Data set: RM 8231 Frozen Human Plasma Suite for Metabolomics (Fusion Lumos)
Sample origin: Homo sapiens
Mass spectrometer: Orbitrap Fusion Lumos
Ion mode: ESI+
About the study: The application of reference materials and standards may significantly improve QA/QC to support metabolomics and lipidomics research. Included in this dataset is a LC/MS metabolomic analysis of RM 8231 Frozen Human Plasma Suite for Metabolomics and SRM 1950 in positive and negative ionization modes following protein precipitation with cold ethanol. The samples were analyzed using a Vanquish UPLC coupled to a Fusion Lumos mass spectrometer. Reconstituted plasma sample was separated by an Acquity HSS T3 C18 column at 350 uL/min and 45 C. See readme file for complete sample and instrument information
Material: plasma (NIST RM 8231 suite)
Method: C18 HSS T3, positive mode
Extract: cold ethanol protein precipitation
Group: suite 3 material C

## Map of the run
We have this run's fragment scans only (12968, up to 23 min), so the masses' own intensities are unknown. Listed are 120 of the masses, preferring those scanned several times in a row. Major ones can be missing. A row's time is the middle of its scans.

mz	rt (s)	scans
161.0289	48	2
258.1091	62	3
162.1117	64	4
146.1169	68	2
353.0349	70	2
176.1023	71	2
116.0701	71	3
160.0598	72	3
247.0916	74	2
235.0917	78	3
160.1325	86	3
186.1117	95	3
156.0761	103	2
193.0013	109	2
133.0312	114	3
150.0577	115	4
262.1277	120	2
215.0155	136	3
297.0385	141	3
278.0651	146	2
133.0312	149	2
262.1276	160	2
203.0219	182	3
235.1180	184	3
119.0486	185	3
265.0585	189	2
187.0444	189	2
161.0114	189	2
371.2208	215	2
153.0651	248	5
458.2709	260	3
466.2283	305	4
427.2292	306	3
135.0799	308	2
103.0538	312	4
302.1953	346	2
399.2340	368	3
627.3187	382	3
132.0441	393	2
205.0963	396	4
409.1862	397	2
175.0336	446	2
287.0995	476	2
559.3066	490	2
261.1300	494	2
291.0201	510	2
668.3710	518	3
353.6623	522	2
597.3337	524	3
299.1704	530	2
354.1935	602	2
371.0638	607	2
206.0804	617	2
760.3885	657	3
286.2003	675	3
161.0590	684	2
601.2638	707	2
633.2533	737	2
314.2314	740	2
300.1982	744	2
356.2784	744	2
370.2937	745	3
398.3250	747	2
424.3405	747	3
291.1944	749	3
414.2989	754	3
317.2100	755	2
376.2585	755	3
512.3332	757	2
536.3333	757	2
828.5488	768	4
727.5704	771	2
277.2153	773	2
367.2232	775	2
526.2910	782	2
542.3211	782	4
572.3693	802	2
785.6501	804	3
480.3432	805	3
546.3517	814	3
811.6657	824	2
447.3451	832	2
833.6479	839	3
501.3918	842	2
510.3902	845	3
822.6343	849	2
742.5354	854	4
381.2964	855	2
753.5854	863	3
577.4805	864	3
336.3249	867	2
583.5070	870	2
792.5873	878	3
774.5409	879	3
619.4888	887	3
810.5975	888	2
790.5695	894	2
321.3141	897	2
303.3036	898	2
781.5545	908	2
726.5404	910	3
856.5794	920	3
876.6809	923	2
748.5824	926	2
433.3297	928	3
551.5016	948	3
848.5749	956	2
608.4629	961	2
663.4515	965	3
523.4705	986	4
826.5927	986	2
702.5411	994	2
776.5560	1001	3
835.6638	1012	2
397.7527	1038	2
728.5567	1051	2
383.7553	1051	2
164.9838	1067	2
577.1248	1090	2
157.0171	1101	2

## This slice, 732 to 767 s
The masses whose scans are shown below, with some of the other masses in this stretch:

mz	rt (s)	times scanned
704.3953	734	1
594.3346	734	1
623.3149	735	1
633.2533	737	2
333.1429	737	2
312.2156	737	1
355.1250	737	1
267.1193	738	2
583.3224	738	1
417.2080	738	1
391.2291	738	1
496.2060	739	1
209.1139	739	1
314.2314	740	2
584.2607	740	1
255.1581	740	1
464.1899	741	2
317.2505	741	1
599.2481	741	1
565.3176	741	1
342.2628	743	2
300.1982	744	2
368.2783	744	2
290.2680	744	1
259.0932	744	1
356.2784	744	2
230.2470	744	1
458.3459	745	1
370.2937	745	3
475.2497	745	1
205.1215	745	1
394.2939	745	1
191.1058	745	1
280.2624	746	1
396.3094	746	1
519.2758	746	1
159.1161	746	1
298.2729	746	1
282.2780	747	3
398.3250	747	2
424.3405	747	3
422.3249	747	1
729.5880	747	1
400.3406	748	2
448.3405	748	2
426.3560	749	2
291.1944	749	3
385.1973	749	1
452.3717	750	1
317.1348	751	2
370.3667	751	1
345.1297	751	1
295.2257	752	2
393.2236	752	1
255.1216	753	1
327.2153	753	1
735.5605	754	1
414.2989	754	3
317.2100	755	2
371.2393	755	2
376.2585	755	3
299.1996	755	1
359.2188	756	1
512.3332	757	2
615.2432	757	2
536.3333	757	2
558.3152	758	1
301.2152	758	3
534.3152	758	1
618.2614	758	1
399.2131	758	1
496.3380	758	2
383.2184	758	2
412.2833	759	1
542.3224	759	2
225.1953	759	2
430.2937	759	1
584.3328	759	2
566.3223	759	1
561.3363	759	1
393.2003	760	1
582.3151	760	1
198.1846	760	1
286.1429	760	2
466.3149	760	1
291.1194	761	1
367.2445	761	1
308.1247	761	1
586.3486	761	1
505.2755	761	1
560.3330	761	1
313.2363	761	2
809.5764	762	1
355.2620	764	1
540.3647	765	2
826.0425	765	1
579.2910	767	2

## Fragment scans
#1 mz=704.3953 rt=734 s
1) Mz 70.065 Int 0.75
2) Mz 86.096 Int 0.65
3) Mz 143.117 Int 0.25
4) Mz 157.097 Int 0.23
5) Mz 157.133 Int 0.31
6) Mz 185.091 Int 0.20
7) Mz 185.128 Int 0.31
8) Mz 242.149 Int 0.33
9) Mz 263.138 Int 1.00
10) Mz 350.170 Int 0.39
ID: Likely formula C34H53N7O9 ([M+H]+, ion C34H54N7O9+). Class: Polypeptides.
Assigned peaks:
- 70.065 = C4H8N+
- 86.096 = C5H12N+
- 143.117 = C7H15N2O+
- 157.097 = C7H13N2O2+
- 157.133 = C8H17N2O+
- 185.091 = C8H13N2O3+
- 185.128 = C9H17N2O2+
- 242.149 = C11H20N3O3+
- 263.138 = C14H19N2O3+
- 350.170 = C18H20N7O+

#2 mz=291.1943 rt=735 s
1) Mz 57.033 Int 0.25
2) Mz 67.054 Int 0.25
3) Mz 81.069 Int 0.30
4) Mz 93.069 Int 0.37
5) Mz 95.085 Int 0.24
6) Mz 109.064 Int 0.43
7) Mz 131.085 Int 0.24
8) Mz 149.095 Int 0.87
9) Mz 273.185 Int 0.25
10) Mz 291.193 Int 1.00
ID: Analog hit: FA 18:3;O2 | [M+H-H2O]+ | delta -2.0157 | -H2. That gives C18H27O3+. The scaffold is a hypothesis.
Assigned peaks:
- 57.033 = C3H5O+
- 67.054 = C5H7+
- 81.069 = C6H9+
- 93.069 = C7H9+ (loss of C11H18O3)
- 95.085 = C7H11+ (loss of C11H16O3)
- 109.064 = C7H9O+ (loss of C11H18O2)
- 131.085 = C10H11+ (loss of C8H16O3)
- 149.095 = C10H13O+ (loss of C8H14O2)
- 291.193 = precursor

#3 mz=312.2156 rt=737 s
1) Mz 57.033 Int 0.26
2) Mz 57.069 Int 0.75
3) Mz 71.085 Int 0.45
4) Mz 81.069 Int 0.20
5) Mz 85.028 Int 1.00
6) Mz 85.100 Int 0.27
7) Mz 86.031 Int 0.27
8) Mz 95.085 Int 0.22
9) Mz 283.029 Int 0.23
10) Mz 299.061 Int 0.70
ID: Ion formula C17H30NO4+; adduct and structure open.
Assigned peaks:
- 57.033 = C3H5O+
- 57.069 = C4H9+
- 71.085 = C5H11+
- 81.069 = C6H9+
- 85.028 = C4H5O2+
- 85.100 = C6H13+
- 95.085 = C7H11+

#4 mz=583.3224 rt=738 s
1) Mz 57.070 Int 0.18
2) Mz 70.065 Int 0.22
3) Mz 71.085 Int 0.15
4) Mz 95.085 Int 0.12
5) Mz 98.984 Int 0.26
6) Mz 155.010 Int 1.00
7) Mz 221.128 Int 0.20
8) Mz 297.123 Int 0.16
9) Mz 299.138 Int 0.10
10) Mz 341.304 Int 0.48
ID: Small ions: 95.085 C7H11+, 71.085 C5H11+, 70.065 C4H8N+, 57.070 C4H9+. No formula scored well. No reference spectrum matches.

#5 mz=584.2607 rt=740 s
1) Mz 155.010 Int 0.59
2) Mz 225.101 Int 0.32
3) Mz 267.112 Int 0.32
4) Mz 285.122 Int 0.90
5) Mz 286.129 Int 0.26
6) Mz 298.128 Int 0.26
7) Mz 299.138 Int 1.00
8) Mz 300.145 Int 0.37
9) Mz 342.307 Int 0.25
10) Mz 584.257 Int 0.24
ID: No formula scored well. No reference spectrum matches.

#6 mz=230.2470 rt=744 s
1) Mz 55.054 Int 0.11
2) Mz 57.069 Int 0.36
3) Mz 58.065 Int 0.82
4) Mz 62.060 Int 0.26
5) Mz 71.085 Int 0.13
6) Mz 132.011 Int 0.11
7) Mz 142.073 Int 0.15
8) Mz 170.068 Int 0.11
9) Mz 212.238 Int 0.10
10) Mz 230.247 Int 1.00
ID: Likely formula C14H31NO ([M+H]+, ion C14H32NO+).
Assigned peaks:
- 55.054 = C4H7+
- 57.069 = C4H9+ (loss of C10H23NO)
- 58.065 = C3H8N+ (loss of C11H24O)
- 62.060 = C2H8NO+ (loss of C12H24)
- 71.085 = C5H11+ (loss of C9H21NO)
- 230.247 = precursor
Ranked candidates for C14H31NO [M+H]+:
- 8% 12-(dimethylamino)dodecan-6-ol, CCCCCC(O)CCCCCCN(C)C
- 7% 1-(undecylamino)propan-2-ol, CCCCCCCCCCCNCC(C)O
- 85% something else

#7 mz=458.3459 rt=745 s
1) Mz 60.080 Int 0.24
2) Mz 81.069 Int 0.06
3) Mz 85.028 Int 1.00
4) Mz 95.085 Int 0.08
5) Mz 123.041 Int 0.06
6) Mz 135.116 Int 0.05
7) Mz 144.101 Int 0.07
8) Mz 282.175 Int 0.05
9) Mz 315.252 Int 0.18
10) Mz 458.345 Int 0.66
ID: Fragments are those of a acylcarnitine. Mass fits CAR 18:1;O2, C25H47NO6, as [M+H]+.
Assigned peaks:
- 60.080 = C3H10N+
- 81.069 = C6H9+
- 85.028 = C4H5O2+
- 95.085 = C7H11+
- 135.116 = C10H15+
- 144.101 = C7H14NO2+
- 458.345 = precursor

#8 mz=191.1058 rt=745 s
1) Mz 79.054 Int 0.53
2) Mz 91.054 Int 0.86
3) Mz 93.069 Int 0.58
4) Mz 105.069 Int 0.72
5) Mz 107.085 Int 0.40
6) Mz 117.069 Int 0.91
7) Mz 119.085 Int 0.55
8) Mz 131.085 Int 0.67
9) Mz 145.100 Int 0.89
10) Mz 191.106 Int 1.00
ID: Level 3: C12H14O2 | [M+H]+ | CCC=Cc1oc(O)c2c1CCC=C2 or isomer.
Assigned peaks:
- 79.054 = C6H7+ (loss of C6H8O2)
- 91.054 = C7H7+ (loss of C5H8O2)
- 93.069 = C7H9+ (loss of C5H6O2)
- 105.069 = C8H9+ (loss of C4H6O2)
- 107.085 = C8H11+ (loss of C4H4O2)
- 117.069 = C9H9+ (loss of C3H6O2)
- 119.085 = C9H11+ (loss of C3H4O2)
- 131.085 = C10H11+ (loss of C2H4O2)
- 145.100 = C11H13+ (loss of CH2O2)
- 191.106 = precursor

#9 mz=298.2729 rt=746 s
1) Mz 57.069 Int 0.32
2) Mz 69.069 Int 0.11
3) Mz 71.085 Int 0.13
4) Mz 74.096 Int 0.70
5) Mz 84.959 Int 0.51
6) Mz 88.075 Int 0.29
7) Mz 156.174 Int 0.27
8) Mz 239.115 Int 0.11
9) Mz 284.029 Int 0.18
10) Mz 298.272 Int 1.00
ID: Ion formula C18H36NO2+; adduct and structure open.
Assigned peaks:
- 57.069 = C4H9+
- 69.069 = C5H9+
- 71.085 = C5H11+
- 74.096 = C4H12N+
- 88.075 = C4H10NO+
- 156.174 = C10H22N+ (loss of C8H14O2)
- 298.272 = precursor

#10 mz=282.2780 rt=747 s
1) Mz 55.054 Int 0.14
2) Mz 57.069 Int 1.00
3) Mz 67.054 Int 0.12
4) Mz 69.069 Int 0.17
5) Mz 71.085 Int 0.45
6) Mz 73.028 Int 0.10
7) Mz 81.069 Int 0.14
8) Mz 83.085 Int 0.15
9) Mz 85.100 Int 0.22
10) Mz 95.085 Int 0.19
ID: Ion formula C18H36NO+; adduct and structure open.
Assigned peaks:
- 55.054 = C4H7+
- 57.069 = C4H9+
- 67.054 = C5H7+
- 69.069 = C5H9+
- 71.085 = C5H11+
- 81.069 = C6H9+
- 83.085 = C6H11+ (loss of C12H25NO)
- 85.100 = C6H13+ (loss of C12H23NO)
- 95.085 = C7H11+ (loss of C11H25NO)

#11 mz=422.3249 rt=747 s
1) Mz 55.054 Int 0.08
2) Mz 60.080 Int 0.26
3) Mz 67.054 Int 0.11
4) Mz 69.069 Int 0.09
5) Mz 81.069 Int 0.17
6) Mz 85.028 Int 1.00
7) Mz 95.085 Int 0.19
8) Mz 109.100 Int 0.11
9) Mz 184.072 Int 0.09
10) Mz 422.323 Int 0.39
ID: Appears at about the same time as scan 7, and together they fit one molecule, C25H47NO6, as [M+H]+ there and [M+H-2H2O]+ here. That would make the ion C25H44NO4+.
Assigned peaks:
- 55.054 = C4H7+
- 60.080 = C3H10N+
- 67.054 = C5H7+
- 69.069 = C5H9+
- 81.069 = C6H9+
- 85.028 = C4H5O2+
- 95.085 = C7H11+
- 109.100 = C8H13+
- 422.323 = precursor

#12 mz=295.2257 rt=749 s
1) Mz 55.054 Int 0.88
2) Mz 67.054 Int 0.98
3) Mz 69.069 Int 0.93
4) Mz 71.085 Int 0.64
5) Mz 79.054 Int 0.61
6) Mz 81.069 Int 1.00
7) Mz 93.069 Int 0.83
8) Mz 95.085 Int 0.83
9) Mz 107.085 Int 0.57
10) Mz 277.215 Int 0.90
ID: Ion formula C18H31O3+; adduct and structure open.
Assigned peaks:
- 55.054 = C4H7+
- 67.054 = C5H7+
- 69.069 = C5H9+
- 71.085 = C5H11+
- 79.054 = C6H7+
- 81.069 = C6H9+
- 93.069 = C7H9+
- 95.085 = C7H11+
- 107.085 = C8H11+ (loss of C10H20O3)

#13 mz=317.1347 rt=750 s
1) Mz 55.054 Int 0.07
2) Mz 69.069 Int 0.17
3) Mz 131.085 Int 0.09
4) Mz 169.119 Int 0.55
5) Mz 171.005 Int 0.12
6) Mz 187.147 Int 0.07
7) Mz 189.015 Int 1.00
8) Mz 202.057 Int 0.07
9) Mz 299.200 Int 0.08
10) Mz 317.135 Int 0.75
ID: [M+Na]+ of C16H22O5; a weak lead is Mono(2-ethyl-5-hydroxyhexyl)phthalate, CCC(CCC(C)O)COC(=O)c1ccccc1C(=O)O or something close to it.
Assigned peaks:
- 55.054 = C4H7+
- 69.069 = C5H9+
- 131.085 = C10H11+ (loss of C6H11NaO5)
- 169.119 = C8H18NaO2+ (loss of C8H4O3)
- 187.147 = C14H19+ (loss of C2H3NaO5)
- 189.015 = C8H6NaO4+ (loss of C8H16O)
- 317.135 = precursor
Ranked candidates for C16H22O5 [M+Na]+:
- 22% Mono(2-ethyl-5-hydroxyhexyl)phthalate, CCC(CCC(C)O)COC(=O)c1ccccc1C(=O)O
- 78% something else

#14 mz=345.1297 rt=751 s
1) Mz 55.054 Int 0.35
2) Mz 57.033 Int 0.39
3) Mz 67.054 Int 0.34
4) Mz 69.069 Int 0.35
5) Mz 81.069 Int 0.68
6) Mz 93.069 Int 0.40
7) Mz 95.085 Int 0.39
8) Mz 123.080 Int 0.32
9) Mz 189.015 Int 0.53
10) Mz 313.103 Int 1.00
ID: Ion formula probably C17H22NaO6+.
Assigned peaks:
- 55.054 = C4H7+
- 57.033 = C3H5O+
- 67.054 = C5H7+
- 69.069 = C5H9+
- 81.069 = C6H9+
- 93.069 = C7H9+
- 95.085 = C7H11+
- 123.080 = C8H11O+
- 189.015 = C8H6NaO4+ (loss of C9H16O2)
- 313.103 = C16H18NaO5+ (loss of CH4O)

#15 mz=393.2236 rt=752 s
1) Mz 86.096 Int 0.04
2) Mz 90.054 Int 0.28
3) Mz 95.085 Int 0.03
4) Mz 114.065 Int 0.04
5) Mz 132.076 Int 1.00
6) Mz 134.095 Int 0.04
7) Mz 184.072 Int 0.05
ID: Ion formula probably C20H34NaO6+. This ion alone may not settle the call. Some main peaks are unassigned, so the spectrum may be mixed.

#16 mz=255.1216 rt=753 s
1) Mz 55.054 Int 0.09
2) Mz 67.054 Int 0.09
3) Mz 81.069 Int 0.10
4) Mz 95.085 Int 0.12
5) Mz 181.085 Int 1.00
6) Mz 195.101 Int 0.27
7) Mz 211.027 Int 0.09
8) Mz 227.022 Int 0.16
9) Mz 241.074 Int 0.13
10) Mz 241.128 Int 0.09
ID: Ion formula C13H19O5+; adduct and structure open.
Assigned peaks:
- 55.054 = C4H7+
- 67.054 = C5H7+ (loss of C8H12O5)
- 81.069 = C6H9+ (loss of C7H10O5)
- 95.085 = C7H11+ (loss of C6H8O5)
- 181.085 = C10H13O3+ (loss of C3H6O2)
- 195.101 = C11H15O3+ (loss of C2H4O2)

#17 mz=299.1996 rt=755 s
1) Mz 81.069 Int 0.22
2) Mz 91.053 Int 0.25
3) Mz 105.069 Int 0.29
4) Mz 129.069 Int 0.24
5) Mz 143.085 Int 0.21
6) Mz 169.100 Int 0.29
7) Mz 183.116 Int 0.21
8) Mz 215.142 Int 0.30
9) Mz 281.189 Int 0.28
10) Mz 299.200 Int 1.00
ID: Ion formula C20H27O2+; adduct and structure open.
Assigned peaks:
- 81.069 = C6H9+
- 91.053 = C7H7+
- 105.069 = C8H9+ (loss of C12H18O2)
- 129.069 = C10H9+ (loss of C10H18O2)
- 143.085 = C11H11+ (loss of C9H16O2)
- 169.100 = C13H13+ (loss of C7H14O2)
- 183.116 = C14H15+ (loss of C6H12O2)
- 215.142 = C15H19O+ (loss of C5H8O)
- 299.200 = precursor

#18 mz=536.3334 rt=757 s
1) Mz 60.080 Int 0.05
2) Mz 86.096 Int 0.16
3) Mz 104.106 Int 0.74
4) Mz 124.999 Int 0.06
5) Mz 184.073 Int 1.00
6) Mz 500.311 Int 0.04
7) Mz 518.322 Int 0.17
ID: A weak lead: LPC 18:2;O, C26H50NO8P, [M+H]+.
Assigned peaks:
- 60.080 = C3H10N+
- 86.096 = C5H12N+
- 104.106 = C5H14NO+
- 124.999 = C2H6O4P+
- 184.073 = C5H15NO4P+
- 518.322 = C26H49NO7P+ (loss of H2O)

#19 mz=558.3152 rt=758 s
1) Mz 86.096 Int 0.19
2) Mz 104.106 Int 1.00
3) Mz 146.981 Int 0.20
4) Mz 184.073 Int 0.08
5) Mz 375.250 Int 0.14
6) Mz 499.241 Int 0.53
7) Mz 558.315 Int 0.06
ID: Comes out with scan 18, and the two masses fit one molecule, C26H50NO8P, as [M+H]+ there and [M+Na]+ here. That would make the ion C26H50NNaO8P+.
Assigned peaks:
- 86.096 = C5H12N+
- 104.106 = C5H14NO+
- 146.981 = C2H5NaO4P+
- 375.250 = C23H35O4+
- 558.315 = precursor

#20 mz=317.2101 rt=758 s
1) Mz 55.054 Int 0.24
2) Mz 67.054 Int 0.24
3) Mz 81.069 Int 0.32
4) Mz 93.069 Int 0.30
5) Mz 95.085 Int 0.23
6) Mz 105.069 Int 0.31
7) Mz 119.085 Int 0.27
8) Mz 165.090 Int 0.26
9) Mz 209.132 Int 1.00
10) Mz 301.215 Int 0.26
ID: Ion formula C20H29O3+; adduct and structure open.
Assigned peaks:
- 55.054 = C4H7+
- 67.054 = C5H7+
- 81.069 = C6H9+
- 93.069 = C7H9+
- 95.085 = C7H11+
- 105.069 = C8H9+
- 119.085 = C9H11+ (loss of C11H18O3)
- 165.090 = C10H13O2+ (loss of C10H16O)

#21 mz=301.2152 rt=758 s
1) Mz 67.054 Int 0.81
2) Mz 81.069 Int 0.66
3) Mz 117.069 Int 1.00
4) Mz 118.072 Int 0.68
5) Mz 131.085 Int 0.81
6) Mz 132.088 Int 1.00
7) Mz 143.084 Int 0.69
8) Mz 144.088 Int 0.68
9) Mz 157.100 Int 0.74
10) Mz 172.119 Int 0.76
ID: Small ions: 157.100 C12H13+, 143.084 C11H11+, 131.085 C10H11+, 117.069 C9H9+, 81.069 C6H9+, 67.054 C5H7+. No formula scored well. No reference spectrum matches.

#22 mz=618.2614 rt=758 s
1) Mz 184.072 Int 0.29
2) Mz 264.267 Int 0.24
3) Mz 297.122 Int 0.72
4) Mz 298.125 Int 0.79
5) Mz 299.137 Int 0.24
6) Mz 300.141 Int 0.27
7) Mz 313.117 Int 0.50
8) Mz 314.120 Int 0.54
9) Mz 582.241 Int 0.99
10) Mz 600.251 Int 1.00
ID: Ion formula probably C33H37N4O8+. What was isolated is the M+1 isotope of that ion.

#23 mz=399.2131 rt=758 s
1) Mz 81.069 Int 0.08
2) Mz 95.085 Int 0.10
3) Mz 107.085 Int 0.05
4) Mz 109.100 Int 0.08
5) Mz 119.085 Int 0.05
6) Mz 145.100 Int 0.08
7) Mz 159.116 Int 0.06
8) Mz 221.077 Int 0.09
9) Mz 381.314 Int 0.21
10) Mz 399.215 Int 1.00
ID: Small ions: 159.116 C12H15+, 145.100 C11H13+, 119.085 C9H11+, 109.100 C8H13+, 95.085 C7H11+, 81.069 C6H9+. No formula scored well. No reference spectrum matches.

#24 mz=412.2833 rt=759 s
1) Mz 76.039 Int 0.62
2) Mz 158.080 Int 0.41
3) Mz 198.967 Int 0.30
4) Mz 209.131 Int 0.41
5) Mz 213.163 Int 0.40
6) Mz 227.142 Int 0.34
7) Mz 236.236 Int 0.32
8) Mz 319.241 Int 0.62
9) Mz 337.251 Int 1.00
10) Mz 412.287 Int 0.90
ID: Neutral losses: C2H5NO2 to 337.251. Small ions: 158.080 C7H12NO3+, 76.039 C2H6NO2+. No formula scored well. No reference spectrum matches.

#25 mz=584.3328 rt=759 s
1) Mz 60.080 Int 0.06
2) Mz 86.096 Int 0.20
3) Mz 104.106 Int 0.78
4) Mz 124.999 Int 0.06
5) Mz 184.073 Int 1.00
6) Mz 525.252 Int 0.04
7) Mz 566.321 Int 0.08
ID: A weak lead: LPC 22:6;O, C30H50NO8P, [M+H]+.
Assigned peaks:
- 60.080 = C3H10N+
- 86.096 = C5H12N+
- 104.106 = C5H14NO+
- 124.999 = C2H6O4P+
- 184.073 = C5H15NO4P+
- 566.321 = C30H49NO7P+ (loss of H2O)

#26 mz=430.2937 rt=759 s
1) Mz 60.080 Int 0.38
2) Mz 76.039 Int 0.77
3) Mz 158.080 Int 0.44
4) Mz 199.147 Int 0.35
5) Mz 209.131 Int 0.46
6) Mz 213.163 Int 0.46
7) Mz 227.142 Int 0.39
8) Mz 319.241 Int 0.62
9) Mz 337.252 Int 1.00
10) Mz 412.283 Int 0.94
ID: Ion formula C26H40NO4+; adduct and structure open.
Assigned peaks:
- 60.080 = C3H10N+
- 76.039 = C2H6NO2+
- 158.080 = C7H12NO3+
- 199.147 = C15H19+
- 209.131 = C16H17+
- 213.163 = C16H21+
- 227.142 = C16H19O+

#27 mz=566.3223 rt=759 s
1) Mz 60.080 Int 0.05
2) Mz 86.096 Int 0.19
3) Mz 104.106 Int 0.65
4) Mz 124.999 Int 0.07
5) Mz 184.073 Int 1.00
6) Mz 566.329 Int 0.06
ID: Elutes with scan 25, and the two masses fit one molecule, C30H50NO8P, as [M+H]+ there and [M+H-H2O]+ here. A weak lead: PC 22:5, C30H50NO8P, [M+H-H2O]+.
Assigned peaks:
- 60.080 = C3H10N+
- 86.096 = C5H12N+
- 104.106 = C5H14NO+
- 124.999 = C2H6O4P+
- 184.073 = C5H15NO4P+

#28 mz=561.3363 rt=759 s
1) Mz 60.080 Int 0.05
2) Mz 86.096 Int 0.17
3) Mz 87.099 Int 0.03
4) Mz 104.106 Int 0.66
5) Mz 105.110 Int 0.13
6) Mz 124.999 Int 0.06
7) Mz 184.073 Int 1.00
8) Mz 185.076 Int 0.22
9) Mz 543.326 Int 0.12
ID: A weak lead: PC 20:3, C28H50NO8P, [M+H]+. What was isolated is the M+1 isotope of that ion.

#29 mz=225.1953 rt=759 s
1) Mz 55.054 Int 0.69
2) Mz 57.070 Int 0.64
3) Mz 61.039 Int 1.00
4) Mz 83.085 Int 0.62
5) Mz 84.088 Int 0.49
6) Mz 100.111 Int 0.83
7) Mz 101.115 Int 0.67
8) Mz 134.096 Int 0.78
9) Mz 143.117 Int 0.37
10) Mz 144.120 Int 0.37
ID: [M+H]+ of C13H24N2O; best candidate, uncertain: Dicyclohexylurea, O=C(NC1CCCCC1)NC1CCCCC1.
Assigned peaks:
- 55.054 = C4H7+ (loss of C9H18N2O)
- 57.070 = C4H9+ (loss of C9H16N2O)
- 83.085 = C6H11+ (loss of C7H14N2O)
- 100.111 = C6H14N+ (loss of C7H11NO)
- 143.117 = C7H15N2O+ (loss of C6H10)
Ranked candidates for C13H24N2O [M+H]+:
- 63% Dicyclohexylurea, O=C(NC1CCCCC1)NC1CCCCC1
- 37% something else

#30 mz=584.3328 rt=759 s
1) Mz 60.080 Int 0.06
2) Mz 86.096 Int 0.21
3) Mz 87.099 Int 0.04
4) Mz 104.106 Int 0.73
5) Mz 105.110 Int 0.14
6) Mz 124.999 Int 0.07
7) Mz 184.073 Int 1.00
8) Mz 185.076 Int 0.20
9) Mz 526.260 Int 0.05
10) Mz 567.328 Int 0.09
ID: A weak lead: LPC 22:6;O, C30H50NO8P, [M+H]+.
Assigned peaks:
- 60.080 = C3H10N+
- 86.096 = C5H12N+
- 104.106 = C5H14NO+
- 124.999 = C2H6O4P+
- 184.073 = C5H15NO4P+

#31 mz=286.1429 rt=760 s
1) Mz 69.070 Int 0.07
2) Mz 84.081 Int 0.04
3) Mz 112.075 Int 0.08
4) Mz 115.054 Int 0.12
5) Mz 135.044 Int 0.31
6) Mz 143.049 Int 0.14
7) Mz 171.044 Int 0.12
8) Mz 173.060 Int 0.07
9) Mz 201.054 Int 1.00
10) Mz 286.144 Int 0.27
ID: Ion formula C17H20NO3+; adduct and structure open. This scan alone may not settle the call.

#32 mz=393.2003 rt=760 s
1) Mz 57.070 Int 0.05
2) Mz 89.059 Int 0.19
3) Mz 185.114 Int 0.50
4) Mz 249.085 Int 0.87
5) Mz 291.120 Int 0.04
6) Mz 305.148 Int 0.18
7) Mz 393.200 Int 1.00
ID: [M+Na]+ of C16H35O7P; best candidate, uncertain: bis[2-(2-butoxyethoxy)ethyl] hydrogen phosphite, CCCCOCCOCCOP(O)OCCOCCOCCCC.
Assigned peaks:
- 57.070 = C4H9+
- 89.059 = C4H9O2+
- 185.114 = C8H18NaO3+
- 249.085 = C8H19NaO5P+ (loss of C8H16O2)
- 393.200 = precursor
Ranked candidates for C16H35O7P [M+Na]+:
- 64% bis[2-(2-butoxyethoxy)ethyl] hydrogen phosphite, CCCCOCCOCCOP(O)OCCOCCOCCCC
- 36% something else

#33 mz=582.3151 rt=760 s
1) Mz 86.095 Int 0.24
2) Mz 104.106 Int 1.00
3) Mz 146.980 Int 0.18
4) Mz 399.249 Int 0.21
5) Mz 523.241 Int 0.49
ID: A weak lead: PC 20:3, C28H50NO8P, [M+Na]+.
Assigned peaks:
- 86.095 = C5H12N+
- 104.106 = C5H14NO+
- 146.980 = C2H5NaO4P+
- 523.241 = C25H41NaO8P+ (loss of C3H9N)

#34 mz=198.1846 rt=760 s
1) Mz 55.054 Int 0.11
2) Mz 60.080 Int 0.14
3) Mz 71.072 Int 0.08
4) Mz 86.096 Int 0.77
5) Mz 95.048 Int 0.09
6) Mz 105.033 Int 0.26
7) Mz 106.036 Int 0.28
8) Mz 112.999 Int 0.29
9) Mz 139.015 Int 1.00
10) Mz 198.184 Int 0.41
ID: Ion formula C12H24NO+; adduct and structure open. This scan alone may not settle the call.

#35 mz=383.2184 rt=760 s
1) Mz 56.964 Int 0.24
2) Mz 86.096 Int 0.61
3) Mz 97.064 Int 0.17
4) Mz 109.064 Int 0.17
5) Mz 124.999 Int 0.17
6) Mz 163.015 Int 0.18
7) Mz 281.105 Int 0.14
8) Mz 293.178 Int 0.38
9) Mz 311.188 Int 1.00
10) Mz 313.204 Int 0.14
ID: Small ions: 109.064 C7H9O+, 97.064 C6H9O+, 86.096 C5H12N+. No formula scored well. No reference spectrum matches.

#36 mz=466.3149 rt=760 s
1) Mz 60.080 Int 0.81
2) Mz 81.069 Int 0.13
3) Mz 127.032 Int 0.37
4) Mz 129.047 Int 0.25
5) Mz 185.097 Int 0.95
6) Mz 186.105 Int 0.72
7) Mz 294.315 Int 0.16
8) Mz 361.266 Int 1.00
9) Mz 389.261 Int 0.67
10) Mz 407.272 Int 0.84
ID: Ion formula probably C26H44NO6+. This ion alone may not settle the call.

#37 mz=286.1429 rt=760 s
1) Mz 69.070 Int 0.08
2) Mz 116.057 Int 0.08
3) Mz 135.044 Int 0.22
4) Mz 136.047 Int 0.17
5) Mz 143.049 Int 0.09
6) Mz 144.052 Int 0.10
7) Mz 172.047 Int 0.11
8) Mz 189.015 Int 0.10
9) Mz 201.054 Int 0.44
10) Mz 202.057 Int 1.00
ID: Ion formula C17H20NO3+; adduct and structure open. Some main peaks are unassigned, so the spectrum may be mixed.

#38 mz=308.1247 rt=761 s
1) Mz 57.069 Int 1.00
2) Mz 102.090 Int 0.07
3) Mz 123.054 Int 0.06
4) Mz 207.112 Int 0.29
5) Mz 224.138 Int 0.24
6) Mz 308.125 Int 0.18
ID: [M+Na]+ of C17H19NO3, probably Piperine, O=C(C=CC=Cc1ccc2c(c1)OCO2)N1CCCCC1.
Assigned peaks:
- 57.069 = C4H9+
- 102.090 = C5H12NO+
- 308.125 = precursor
Ranked candidates for C17H19NO3 [M+Na]+:
- 80% Piperine, O=C(C=CC=Cc1ccc2c(c1)OCO2)N1CCCCC1
- 20% something else

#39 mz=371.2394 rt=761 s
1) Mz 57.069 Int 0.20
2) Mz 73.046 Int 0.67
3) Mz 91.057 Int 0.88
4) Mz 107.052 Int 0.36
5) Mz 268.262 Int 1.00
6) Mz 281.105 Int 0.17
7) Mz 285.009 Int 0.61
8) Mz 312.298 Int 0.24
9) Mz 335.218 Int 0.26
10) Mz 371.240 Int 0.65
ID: Small ions: 57.069 C4H9+. No formula scored well. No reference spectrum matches.

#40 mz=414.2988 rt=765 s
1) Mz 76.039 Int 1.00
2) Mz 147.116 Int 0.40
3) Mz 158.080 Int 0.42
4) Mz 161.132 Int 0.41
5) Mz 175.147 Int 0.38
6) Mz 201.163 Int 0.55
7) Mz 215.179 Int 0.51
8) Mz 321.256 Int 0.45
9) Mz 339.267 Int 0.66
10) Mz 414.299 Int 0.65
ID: Ion formula C26H40NO3+; adduct and structure open. Class: Steroids and steroid derivatives.
Assigned peaks:
- 76.039 = C2H6NO2+
- 147.116 = C11H15+
- 158.080 = C7H12NO3+
- 161.132 = C12H17+
- 175.147 = C13H19+
- 201.163 = C15H21+
- 215.179 = C16H23+ (loss of C10H17NO3)
- 414.299 = precursor

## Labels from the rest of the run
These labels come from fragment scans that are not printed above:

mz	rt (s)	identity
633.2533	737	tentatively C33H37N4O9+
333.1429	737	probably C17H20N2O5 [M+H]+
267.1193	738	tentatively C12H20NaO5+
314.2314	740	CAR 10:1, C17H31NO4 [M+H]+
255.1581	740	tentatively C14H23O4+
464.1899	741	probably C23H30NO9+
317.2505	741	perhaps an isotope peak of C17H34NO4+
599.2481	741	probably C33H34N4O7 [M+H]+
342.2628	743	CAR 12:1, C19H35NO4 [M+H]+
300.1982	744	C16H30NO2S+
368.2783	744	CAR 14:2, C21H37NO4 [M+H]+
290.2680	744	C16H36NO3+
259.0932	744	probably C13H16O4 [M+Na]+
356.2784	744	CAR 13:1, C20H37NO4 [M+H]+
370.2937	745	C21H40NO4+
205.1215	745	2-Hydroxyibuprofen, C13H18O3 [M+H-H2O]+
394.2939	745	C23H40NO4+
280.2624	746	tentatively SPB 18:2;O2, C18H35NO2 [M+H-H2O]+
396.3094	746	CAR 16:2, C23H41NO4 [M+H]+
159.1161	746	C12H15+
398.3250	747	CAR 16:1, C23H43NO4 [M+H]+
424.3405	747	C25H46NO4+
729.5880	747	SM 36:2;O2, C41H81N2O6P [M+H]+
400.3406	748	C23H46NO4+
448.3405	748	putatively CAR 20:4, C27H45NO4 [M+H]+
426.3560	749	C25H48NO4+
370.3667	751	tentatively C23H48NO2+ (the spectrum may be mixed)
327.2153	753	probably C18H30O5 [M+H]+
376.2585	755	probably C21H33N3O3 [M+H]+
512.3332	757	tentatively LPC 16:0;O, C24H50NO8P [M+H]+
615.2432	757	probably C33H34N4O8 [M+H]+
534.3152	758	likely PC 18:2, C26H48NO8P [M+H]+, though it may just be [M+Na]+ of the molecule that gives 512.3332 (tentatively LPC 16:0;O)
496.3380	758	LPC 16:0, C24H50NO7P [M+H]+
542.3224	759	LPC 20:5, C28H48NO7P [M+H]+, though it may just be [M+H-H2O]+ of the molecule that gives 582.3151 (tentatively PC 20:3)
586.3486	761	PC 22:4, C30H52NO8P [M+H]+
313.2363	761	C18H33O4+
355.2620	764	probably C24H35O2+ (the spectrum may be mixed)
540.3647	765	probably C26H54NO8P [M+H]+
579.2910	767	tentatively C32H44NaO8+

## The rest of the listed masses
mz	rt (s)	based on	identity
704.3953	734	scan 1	probably C34H53N7O9 [M+H]+
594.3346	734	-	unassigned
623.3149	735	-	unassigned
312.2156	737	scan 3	C17H30NO4+
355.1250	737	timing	probably [M+Na]+ of the molecule that gives 333.1429 (C17H20N2O5)
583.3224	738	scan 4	unassigned
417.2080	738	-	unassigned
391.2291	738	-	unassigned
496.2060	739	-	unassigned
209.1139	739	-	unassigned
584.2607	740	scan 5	unassigned
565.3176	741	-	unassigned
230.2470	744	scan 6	probably C14H31NO [M+H]+
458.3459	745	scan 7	CAR 18:1;O2, C25H47NO6 [M+H]+
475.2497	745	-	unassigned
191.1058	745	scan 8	tentatively CCC=Cc1oc(O)c2c1CCC=C2 or an isomer, C12H14O2 [M+H]+
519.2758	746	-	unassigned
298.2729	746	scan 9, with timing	probably [M+H]+ of the molecule that gives 280.2624 (tentatively SPB 18:2;O2)
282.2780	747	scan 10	C18H36NO+
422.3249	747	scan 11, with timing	probably [M+H-2H2O]+ of the molecule that gives 458.3459 (CAR 18:1;O2)
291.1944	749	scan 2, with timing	probably [M+H-2H2O]+ of the molecule that gives 327.2153 (C18H30O5)
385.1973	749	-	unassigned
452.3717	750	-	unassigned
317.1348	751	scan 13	tentatively Mono(2-ethyl-5-hydroxyhexyl)phthalate or an isomer, C16H22O5 [M+Na]+, usually a lab contaminant
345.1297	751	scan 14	tentatively C17H22NaO6+
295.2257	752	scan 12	C18H31O3+
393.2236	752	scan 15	tentatively C20H34NaO6+ (the spectrum may be mixed)
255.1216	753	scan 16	C13H19O5+
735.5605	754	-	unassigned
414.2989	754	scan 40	C26H40NO3+
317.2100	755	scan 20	C20H29O3+
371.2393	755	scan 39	unassigned
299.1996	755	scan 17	C20H27O2+
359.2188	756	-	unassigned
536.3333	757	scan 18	tentatively LPC 18:2;O, C26H50NO8P [M+H]+
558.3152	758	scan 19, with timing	probably [M+Na]+ of the molecule that gives 536.3333 (tentatively LPC 18:2;O)
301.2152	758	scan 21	unassigned
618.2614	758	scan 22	perhaps an isotope peak of C33H37N4O8+
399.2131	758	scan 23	unassigned
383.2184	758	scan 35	unassigned
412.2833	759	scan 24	unassigned
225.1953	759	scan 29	tentatively Dicyclohexylurea, C13H24N2O [M+H]+, usually a lab contaminant
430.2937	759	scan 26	C26H40NO4+
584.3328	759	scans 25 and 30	tentatively LPC 22:6;O, C30H50NO8P [M+H]+
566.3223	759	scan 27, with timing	probably [M+H-H2O]+ of the molecule that gives 584.3328 (tentatively LPC 22:6;O)
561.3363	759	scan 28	perhaps an isotope peak of C28H51NO8P+
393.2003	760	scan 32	tentatively bis[2-(2-butoxyethoxy)ethyl] hydrogen phosphite, C16H35O7P [M+Na]+
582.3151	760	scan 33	tentatively PC 20:3, C28H50NO8P [M+Na]+
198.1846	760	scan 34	probably C12H24NO+
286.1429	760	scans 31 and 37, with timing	probably [M+H]+ of the molecule that gives 308.1247 (likely Piperine)
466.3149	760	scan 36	tentatively C26H44NO6+
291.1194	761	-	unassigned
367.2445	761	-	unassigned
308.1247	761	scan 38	likely Piperine, C17H19NO3 [M+Na]+
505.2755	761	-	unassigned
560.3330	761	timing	probably [M+H]+ of the molecule that gives 582.3151 (tentatively PC 20:3)
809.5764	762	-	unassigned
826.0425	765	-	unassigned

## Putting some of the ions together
- At 737 s, 2 masses probably come from one molecule, C17H20N2O5: 333.1429 [M+H]+ and 355.1250 [M+Na]+.
- At 745 s, 2 masses probably come from one molecule, CAR 18:1;O2 (C25H47NO6): 458.3459 [M+H]+ and 422.3249 [M+H-2H2O]+.
- At 746 s, 2 masses probably come from one molecule, tentatively SPB 18:2;O2 (C18H35NO2): 280.2624 [M+H-H2O]+ and 298.2729 [M+H]+.
- At 753 s, 2 masses probably come from one molecule, C18H30O5: 327.2153 [M+H]+ and 291.1944 [M+H-2H2O]+.
- At 757 s, 2 masses probably come from one molecule, tentatively LPC 18:2;O (C26H50NO8P): 536.3333 [M+H]+ and 558.3152 [M+Na]+.
- At 759 s, 2 masses probably come from one molecule, tentatively LPC 22:6;O (C30H50NO8P): 584.3328 [M+H]+ and 566.3223 [M+H-H2O]+.
- At 760 s, 2 masses probably come from one molecule, tentatively PC 20:3 (C28H50NO8P): 582.3151 [M+Na]+ and 560.3330 [M+H]+.
- At 761 s, 2 masses probably come from one molecule, likely Piperine (C17H19NO3): 308.1247 [M+Na]+ and 286.1429 [M+H]+.